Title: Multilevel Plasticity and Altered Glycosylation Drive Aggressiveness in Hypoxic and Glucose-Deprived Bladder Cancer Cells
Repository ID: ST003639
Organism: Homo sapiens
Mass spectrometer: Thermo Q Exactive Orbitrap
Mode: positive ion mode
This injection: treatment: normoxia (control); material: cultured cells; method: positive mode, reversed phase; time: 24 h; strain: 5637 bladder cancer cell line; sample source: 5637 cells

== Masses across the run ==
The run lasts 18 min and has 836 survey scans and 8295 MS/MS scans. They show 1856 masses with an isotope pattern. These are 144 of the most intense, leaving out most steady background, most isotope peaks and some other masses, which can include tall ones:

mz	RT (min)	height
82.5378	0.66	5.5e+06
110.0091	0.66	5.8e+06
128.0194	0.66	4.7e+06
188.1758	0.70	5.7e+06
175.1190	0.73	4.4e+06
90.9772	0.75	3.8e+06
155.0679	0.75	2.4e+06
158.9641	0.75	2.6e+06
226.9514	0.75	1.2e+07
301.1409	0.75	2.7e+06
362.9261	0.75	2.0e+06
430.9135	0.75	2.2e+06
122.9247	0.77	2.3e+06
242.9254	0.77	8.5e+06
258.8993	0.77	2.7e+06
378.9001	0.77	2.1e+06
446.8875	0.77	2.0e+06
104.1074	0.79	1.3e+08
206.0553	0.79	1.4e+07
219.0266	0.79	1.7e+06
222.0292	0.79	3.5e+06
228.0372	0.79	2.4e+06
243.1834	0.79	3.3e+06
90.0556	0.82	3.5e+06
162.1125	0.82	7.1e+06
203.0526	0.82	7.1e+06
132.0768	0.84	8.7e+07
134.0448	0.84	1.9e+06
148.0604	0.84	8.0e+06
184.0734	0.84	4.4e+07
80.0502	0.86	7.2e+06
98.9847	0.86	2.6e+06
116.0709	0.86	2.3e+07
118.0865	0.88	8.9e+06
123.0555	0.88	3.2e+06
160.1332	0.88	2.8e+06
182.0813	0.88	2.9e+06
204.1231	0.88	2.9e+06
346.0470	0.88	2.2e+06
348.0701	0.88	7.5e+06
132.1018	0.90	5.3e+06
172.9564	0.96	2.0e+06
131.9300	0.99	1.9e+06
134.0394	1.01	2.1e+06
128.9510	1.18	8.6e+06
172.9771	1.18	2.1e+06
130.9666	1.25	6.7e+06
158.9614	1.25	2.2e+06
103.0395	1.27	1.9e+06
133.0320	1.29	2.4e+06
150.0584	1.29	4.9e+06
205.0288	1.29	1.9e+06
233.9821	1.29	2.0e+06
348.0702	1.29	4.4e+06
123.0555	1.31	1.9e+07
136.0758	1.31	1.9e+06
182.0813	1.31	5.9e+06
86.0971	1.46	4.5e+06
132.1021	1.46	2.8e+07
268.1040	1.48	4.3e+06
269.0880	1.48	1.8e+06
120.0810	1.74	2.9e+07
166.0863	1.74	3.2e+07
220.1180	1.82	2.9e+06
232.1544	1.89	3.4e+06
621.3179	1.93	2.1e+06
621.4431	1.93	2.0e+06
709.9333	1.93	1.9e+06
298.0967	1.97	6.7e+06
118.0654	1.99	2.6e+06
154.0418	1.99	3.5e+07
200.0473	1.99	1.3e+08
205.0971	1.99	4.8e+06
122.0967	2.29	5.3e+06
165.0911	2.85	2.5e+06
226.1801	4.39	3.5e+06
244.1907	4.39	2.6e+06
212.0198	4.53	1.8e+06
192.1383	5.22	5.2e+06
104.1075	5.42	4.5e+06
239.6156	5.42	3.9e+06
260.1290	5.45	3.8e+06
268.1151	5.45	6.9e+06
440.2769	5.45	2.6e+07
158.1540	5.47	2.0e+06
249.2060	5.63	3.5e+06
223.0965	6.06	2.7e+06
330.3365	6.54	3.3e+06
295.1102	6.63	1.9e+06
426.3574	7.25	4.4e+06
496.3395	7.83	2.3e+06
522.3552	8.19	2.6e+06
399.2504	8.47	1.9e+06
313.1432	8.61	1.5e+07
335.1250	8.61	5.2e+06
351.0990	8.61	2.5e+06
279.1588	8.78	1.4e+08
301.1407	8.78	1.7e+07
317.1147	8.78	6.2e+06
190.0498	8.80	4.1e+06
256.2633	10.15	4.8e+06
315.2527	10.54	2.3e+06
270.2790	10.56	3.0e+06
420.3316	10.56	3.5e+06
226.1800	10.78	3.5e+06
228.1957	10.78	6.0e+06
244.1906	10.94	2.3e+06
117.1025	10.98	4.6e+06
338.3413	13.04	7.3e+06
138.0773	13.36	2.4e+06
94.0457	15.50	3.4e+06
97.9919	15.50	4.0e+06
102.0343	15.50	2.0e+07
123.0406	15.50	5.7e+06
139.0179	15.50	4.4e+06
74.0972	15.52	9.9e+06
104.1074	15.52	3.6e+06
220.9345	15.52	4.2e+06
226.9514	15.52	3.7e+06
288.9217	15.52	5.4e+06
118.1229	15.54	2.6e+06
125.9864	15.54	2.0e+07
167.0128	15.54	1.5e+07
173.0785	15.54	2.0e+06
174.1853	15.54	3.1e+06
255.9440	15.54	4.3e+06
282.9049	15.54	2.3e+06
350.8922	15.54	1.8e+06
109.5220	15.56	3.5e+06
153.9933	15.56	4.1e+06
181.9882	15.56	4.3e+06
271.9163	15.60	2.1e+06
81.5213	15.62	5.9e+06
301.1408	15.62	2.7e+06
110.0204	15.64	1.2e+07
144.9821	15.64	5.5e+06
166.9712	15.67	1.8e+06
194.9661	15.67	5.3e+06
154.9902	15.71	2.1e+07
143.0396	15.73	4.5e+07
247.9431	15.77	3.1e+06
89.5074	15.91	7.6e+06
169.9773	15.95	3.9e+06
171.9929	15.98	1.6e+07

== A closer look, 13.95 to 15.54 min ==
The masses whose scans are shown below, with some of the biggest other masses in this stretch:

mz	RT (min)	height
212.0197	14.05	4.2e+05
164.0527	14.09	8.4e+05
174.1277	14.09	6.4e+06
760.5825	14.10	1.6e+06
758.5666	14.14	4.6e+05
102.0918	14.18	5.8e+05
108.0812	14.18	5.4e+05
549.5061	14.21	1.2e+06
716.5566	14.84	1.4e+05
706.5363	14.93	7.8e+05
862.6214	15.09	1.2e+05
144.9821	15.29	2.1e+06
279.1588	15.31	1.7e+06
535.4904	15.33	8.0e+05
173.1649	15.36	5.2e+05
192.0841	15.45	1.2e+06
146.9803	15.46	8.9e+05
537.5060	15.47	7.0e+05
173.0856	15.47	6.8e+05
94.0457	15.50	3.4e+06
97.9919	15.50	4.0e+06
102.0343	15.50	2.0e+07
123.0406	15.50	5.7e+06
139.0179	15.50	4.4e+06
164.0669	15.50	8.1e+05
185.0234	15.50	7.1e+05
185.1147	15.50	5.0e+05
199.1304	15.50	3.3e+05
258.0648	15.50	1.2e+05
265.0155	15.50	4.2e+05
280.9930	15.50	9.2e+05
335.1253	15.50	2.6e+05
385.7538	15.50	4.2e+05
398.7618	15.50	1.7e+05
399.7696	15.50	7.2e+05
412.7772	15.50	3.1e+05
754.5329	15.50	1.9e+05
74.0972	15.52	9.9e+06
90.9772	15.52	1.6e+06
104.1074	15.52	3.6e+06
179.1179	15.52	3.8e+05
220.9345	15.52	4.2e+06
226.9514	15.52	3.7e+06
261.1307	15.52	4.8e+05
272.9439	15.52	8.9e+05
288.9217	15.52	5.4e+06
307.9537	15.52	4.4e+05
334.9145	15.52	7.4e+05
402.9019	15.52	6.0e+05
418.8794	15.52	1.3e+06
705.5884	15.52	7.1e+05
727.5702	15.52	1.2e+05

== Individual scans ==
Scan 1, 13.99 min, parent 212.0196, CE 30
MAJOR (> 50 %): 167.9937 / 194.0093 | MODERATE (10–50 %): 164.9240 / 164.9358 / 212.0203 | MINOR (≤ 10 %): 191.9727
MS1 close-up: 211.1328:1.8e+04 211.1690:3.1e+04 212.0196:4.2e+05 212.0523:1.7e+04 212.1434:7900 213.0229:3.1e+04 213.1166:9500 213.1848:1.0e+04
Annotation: Ion C9H10NOS2+, likely [M+H]+ of C9H9NOS2; structure open. Class: Benzothiazoles.
Candidates for C9H9NOS2 [M+H]+, with the chance of each:
2-(1,3-benzothiazol-2-ylsulfanyl)ethanol, OCCSc1nc2ccccc2s1 (0.39)
1-(1,3-benzothiazol-2-ylsulfanyl)ethanol, CC(O)Sc1nc2ccccc2s1 (0.15)
3-(1-hydroxyethyl)-1,3-benzothiazole-2-thione, CC(O)n1c(=S)sc2ccccc21 (0.05)
not listed (0.41)
Peak assignments:
167.9937 C7H6NS2+ (loss of C2H4O)
194.0093 C9H8NS2+ (loss of H2O)
212.0203 precursor

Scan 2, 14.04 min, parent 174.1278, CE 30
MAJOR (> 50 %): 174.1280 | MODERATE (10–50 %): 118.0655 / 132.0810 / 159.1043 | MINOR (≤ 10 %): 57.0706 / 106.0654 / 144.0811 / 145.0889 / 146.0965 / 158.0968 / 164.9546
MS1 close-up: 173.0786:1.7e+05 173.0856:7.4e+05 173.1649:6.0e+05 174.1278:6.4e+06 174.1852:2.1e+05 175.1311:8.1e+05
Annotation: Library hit: 2,2,4-Trimethyl-1,2-dihydroquinoline; C12H15N; [M+H]+; CC1=CC(C)(C)Nc2ccccc21.
Peak assignments:
118.0655 C8H8N+ (loss of C4H8)
132.0810 C9H10N+ (loss of C3H6)
144.0811 C10H10N+ (loss of C2H6)
145.0889 C10H11N+•
158.0968 C11H12N+ (loss of CH4)
159.1043 C11H13N+•
174.1280 precursor

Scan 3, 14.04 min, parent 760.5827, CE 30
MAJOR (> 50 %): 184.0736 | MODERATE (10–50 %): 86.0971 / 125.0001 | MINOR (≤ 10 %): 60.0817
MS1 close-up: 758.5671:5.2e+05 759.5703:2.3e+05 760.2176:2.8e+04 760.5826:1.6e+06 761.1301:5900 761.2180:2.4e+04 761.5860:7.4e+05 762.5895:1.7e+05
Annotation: Level 3: PC 34:1 | C42H82NO8P | [M+H]+. Sum composition; the individual chains are not resolved.
Peak assignments:
60.0817 C3H10N+
86.0971 C5H12N+
125.0001 C2H6O4P+
184.0736 C5H15NO4P+

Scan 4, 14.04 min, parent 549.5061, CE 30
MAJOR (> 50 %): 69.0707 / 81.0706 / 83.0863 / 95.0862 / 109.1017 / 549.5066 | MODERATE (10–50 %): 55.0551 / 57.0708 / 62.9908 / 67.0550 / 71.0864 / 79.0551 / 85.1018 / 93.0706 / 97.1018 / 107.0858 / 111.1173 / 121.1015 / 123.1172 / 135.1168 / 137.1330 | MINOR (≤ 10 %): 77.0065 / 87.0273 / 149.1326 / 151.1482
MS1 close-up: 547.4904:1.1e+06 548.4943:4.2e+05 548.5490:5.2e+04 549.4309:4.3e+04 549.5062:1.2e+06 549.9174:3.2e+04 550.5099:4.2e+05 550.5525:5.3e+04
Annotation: Formula only (level 4): ion C36H69OS+; adduct uncertain.
Peak assignments:
55.0551 C4H7+
57.0708 C4H9+
62.9908 CH3OS+
67.0550 C5H7+
69.0707 C5H9+
71.0864 C5H11+
77.0065 C2H5OS+
79.0551 C6H7+
81.0706 C6H9+
83.0863 C6H11+
85.1018 C6H13+
87.0273 C4H7S+
93.0706 C7H9+
95.0862 C7H11+
97.1018 C7H13+
107.0858 C8H11+
109.1017 C8H13+
111.1173 C8H15+
121.1015 C9H13+
123.1172 C9H15+
135.1168 C10H15+
137.1330 C10H17+
149.1326 C11H17+
151.1482 C11H19+
549.5066 precursor

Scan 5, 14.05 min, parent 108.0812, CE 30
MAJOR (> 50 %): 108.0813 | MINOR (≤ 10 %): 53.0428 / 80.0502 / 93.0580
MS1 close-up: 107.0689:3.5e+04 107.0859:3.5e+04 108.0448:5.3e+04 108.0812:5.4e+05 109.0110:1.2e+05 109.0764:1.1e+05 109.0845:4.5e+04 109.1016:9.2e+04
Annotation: Ion C7H10N+, likely [M+H]+ of C7H9N; structure open.
Candidates for C7H9N [M+H]+, with the chance of each:
3-ethylpyridine, CCc1cccnc1 (0.08)
4-Methylaniline, Cc1ccc(N)cc1 (0.08)
2-ethylpyridine, CCc1ccccn1 (0.05)
4-ethylpyridine, CCc1ccncc1 (0.03)
not listed (0.76)
Peak assignments:
80.0502 C5H6N+ (loss of C2H4)
93.0580 C6H7N+•
108.0813 precursor

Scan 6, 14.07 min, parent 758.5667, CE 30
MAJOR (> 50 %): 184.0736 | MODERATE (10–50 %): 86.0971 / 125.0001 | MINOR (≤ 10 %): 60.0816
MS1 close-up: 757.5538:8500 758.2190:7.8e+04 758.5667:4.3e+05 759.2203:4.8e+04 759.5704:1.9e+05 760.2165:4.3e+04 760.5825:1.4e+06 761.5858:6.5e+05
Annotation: [M+H]+ of PC 34:2, C42H80NO8P (rule-based lipid annotation).
Peak assignments:
60.0816 C3H10N+
86.0971 C5H12N+
125.0001 C2H6O4P+
184.0736 C5H15NO4P+

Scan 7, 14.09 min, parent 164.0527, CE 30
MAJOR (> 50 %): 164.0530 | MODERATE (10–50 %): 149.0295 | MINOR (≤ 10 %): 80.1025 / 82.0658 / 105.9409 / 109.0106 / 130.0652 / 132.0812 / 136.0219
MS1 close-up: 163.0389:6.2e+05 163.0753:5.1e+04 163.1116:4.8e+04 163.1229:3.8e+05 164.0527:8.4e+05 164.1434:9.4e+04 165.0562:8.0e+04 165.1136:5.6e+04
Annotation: Ion C9H10NS+, likely [M+H]+ of C9H9NS; structure open.
Candidates for C9H9NS [M+H]+, with the chance of each:
2-ethyl-1,3-benzothiazole, CCc1nc2ccccc2s1 (0.21)
not listed (0.79)
Peak assignments:
82.0658 C5H8N+ (loss of C4H2S)
109.0106 C6H5S+ (loss of C3H5N)
130.0652 C9H8N+ (loss of H2S)
132.0812 C9H10N+ (loss of S)
136.0219 C7H6NS+ (loss of C2H4)
149.0295 C8H7NS+•
164.0530 precursor

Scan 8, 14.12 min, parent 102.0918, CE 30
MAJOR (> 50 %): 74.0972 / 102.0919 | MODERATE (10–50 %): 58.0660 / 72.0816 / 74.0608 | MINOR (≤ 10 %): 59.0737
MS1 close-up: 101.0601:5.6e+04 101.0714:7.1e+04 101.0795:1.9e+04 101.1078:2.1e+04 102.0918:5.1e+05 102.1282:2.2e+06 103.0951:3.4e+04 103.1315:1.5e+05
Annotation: Composition C5H12NO+; not identified further.
Peak assignments:
58.0660 C3H8N+ (loss of C2H4O)
72.0816 C4H10N+ (loss of CH2O)
74.0608 C3H8NO+ (loss of C2H4)
74.0972 C4H12N+ (loss of CO)
102.0919 precursor

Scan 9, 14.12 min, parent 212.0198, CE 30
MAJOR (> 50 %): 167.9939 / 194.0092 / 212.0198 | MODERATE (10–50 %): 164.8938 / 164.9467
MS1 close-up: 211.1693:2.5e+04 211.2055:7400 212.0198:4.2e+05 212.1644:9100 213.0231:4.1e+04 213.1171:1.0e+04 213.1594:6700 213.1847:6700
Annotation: Ion C9H10NOS2+, likely [M+H]+ of C9H9NOS2; structure open.
Candidates for C9H9NOS2 [M+H]+, with the chance of each:
2-(1,3-benzothiazol-2-ylsulfanyl)ethanol, OCCSc1nc2ccccc2s1 (0.28)
1-(1,3-benzothiazol-2-ylsulfanyl)ethanol, CC(O)Sc1nc2ccccc2s1 (0.07)
3-(1-hydroxyethyl)-1,3-benzothiazole-2-thione, CC(O)n1c(=S)sc2ccccc21 (0.04)
not listed (0.61)
Peak assignments:
167.9939 C7H6NS2+ (loss of C2H4O)
194.0092 C9H8NS2+ (loss of H2O)
212.0198 precursor

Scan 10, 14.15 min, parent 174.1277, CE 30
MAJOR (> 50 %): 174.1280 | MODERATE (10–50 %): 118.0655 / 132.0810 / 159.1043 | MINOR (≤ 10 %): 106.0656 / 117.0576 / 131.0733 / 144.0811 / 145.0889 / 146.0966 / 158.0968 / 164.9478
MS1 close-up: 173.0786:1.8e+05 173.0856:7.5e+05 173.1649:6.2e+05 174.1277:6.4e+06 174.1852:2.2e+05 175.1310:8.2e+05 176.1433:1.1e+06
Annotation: C12H15N, seen as [M+H]+. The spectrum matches 2,2,4-Trimethyl-1,2-dihydroquinoline, CC1=CC(C)(C)Nc2ccccc21 (MSI level 2).
Peak assignments:
106.0656 C7H8N+ (loss of C5H8)
118.0655 C8H8N+ (loss of C4H8)
132.0810 C9H10N+ (loss of C3H6)
144.0811 C10H10N+ (loss of C2H6)
145.0889 C10H11N+•
146.0966 C10H12N+ (loss of C2H4)
158.0968 C11H12N+ (loss of CH4)
159.1043 C11H13N+•
174.1280 precursor

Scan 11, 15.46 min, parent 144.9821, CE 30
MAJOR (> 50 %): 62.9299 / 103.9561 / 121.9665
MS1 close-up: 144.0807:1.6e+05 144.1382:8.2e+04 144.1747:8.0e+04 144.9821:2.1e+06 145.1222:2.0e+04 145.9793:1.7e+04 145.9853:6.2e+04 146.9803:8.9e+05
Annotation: Reads as inorganic or metal-containing ion.

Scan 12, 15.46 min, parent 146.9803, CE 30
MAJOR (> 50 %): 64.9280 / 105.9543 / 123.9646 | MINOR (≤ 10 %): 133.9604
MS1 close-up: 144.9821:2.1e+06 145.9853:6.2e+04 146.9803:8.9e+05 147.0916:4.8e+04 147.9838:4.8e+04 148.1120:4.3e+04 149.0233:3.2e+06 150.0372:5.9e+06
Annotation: Reads as inorganic or metal-containing ion.

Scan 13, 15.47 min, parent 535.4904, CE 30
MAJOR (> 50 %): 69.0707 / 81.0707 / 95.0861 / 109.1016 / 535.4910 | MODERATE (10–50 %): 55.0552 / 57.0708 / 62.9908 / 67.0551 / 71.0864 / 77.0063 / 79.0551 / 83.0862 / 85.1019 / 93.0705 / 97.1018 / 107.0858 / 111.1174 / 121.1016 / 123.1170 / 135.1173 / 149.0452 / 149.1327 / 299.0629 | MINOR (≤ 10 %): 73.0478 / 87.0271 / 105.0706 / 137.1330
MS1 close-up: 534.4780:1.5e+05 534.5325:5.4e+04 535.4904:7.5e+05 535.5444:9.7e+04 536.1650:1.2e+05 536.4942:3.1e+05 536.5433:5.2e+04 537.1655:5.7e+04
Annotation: Fragments with one fitting formula: 149.1327 C11H17+, 137.1330 C10H17+, 135.1173 C10H15+, 123.1170 C9H15+, 121.1016 C9H13+, 111.1174 C8H15+, 109.1016 C8H13+, 107.0858 C8H11+, 97.1018 C7H13+, 95.0861 C7H11+, 93.0705 C7H9+, 85.1019 C6H13+, 83.0862 C6H11+, 81.0707 C6H9+, 79.0551 C6H7+, 71.0864 C5H11+, 69.0707 C5H9+, 67.0551 C5H7+, 57.0708 C4H9+, 55.0552 C4H7+. Formula candidates: C35H67OS+ 0.40. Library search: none.

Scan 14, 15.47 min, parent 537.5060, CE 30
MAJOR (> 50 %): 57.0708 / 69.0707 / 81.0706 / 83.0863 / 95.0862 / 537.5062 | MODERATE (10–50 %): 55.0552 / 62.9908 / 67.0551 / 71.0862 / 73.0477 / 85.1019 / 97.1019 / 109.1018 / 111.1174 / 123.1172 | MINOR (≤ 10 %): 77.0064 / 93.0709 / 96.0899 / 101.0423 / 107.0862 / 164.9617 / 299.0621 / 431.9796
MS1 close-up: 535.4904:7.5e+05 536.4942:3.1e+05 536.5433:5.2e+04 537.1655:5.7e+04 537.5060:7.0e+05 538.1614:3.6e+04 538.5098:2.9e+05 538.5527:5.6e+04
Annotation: Fragments with one fitting formula: 123.1172 C9H15+, 111.1174 C8H15+, 109.1018 C8H13+, 107.0862 C8H11+, 97.1019 C7H13+, 95.0862 C7H11+, 85.1019 C6H13+, 83.0863 C6H11+, 81.0706 C6H9+, 71.0862 C5H11+, 69.0707 C5H9+, 67.0551 C5H7+, 57.0708 C4H9+, 55.0552 C4H7+. Formula candidates: C35H69OS+ 0.41. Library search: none.

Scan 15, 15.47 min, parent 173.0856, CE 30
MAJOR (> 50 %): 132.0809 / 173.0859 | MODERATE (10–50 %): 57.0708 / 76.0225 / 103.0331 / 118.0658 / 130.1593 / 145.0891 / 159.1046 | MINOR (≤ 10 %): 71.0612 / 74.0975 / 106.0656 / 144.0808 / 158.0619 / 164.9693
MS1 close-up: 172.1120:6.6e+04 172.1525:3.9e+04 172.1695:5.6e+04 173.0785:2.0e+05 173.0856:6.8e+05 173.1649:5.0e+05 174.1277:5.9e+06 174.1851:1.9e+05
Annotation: Best ion formula, uncertain: C6H13N4S+. The spectrum may be mixed.

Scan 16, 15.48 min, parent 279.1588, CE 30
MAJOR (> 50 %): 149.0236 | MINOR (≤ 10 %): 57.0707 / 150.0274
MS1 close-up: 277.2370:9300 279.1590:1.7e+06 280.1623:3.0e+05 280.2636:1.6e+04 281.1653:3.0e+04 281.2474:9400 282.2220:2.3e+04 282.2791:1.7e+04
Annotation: [M+H]+ of C16H22O4; a weak lead is Dibutyl phthalate, CCCCOC(=O)c1ccccc1C(=O)OCCCC or something close to it.
Peak assignments:
57.0707 C4H9+
149.0236 C8H5O3+ (loss of C8H18O)

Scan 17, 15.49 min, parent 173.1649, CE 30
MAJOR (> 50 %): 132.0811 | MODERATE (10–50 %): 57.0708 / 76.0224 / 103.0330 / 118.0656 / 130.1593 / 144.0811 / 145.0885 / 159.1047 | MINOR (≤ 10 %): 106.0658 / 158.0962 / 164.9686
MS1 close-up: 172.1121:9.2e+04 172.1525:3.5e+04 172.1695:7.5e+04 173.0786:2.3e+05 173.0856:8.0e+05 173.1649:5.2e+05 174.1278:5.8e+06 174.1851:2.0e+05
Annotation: Fragments with one fitting formula: 130.1593 C8H20N+, 57.0708 C4H9+. No formula scored well. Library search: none. The spectrum may be mixed.

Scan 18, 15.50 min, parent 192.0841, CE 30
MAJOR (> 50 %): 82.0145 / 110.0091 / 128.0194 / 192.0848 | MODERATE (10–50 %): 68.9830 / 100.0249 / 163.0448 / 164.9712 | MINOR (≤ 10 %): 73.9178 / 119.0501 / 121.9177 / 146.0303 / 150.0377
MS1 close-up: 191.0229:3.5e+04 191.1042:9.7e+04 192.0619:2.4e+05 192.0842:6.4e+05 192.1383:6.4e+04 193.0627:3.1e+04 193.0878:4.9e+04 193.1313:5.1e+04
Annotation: Composition C11H14NS+; not identified further. This scan alone may not settle the call. Much of the strong signal is not assigned to this ion.

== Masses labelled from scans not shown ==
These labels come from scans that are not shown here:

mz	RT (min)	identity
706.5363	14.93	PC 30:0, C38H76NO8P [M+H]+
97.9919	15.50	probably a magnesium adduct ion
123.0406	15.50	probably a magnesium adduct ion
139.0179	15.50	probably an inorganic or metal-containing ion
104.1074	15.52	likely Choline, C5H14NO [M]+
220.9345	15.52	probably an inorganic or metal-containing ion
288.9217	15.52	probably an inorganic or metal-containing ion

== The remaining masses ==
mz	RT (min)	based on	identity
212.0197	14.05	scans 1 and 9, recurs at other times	probably C9H9NOS2 [M+H]+ (perhaps background, or a peak's tail)
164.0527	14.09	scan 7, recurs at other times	probably C9H9NS [M+H]+ (perhaps background, or a peak's tail)
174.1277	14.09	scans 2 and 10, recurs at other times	putatively 2,2,4-Trimethyl-1,2-dihydroquinoline, C12H15N [M+H]+, usually a lab contaminant (perhaps background, or a peak's tail)
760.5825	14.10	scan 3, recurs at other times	PC 34:1, C42H82NO8P [M+H]+ (perhaps background, or a peak's tail)
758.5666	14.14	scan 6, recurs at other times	PC 34:2, C42H80NO8P [M+H]+ (perhaps background, or a peak's tail)
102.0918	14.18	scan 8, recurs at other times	C5H12NO+ (perhaps background, or a peak's tail)
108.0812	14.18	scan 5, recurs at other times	probably C7H9N [M+H]+ (perhaps background, or a peak's tail)
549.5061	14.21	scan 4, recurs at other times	C36H69OS+ (perhaps background, or a peak's tail)
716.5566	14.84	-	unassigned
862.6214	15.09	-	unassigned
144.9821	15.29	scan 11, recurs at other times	probably an inorganic or metal-containing ion (perhaps background, or a peak's tail)
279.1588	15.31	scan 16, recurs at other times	tentatively Dibutyl phthalate or an isomer, C16H22O4 [M+H]+, usually a lab contaminant (perhaps background, or a peak's tail)
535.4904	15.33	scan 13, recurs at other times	unassigned (perhaps background, or a peak's tail)
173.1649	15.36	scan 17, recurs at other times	unassigned (perhaps background, or a peak's tail)
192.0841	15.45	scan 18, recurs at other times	probably C11H14NS+ (the spectrum may be mixed) (perhaps background, or a peak's tail)
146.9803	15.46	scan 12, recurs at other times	probably an inorganic or metal-containing ion (perhaps background, or a peak's tail)
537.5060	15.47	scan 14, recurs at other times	unassigned (perhaps background, or a peak's tail)
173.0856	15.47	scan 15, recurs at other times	tentatively C6H13N4S+ (the spectrum may be mixed) (perhaps background, or a peak's tail)
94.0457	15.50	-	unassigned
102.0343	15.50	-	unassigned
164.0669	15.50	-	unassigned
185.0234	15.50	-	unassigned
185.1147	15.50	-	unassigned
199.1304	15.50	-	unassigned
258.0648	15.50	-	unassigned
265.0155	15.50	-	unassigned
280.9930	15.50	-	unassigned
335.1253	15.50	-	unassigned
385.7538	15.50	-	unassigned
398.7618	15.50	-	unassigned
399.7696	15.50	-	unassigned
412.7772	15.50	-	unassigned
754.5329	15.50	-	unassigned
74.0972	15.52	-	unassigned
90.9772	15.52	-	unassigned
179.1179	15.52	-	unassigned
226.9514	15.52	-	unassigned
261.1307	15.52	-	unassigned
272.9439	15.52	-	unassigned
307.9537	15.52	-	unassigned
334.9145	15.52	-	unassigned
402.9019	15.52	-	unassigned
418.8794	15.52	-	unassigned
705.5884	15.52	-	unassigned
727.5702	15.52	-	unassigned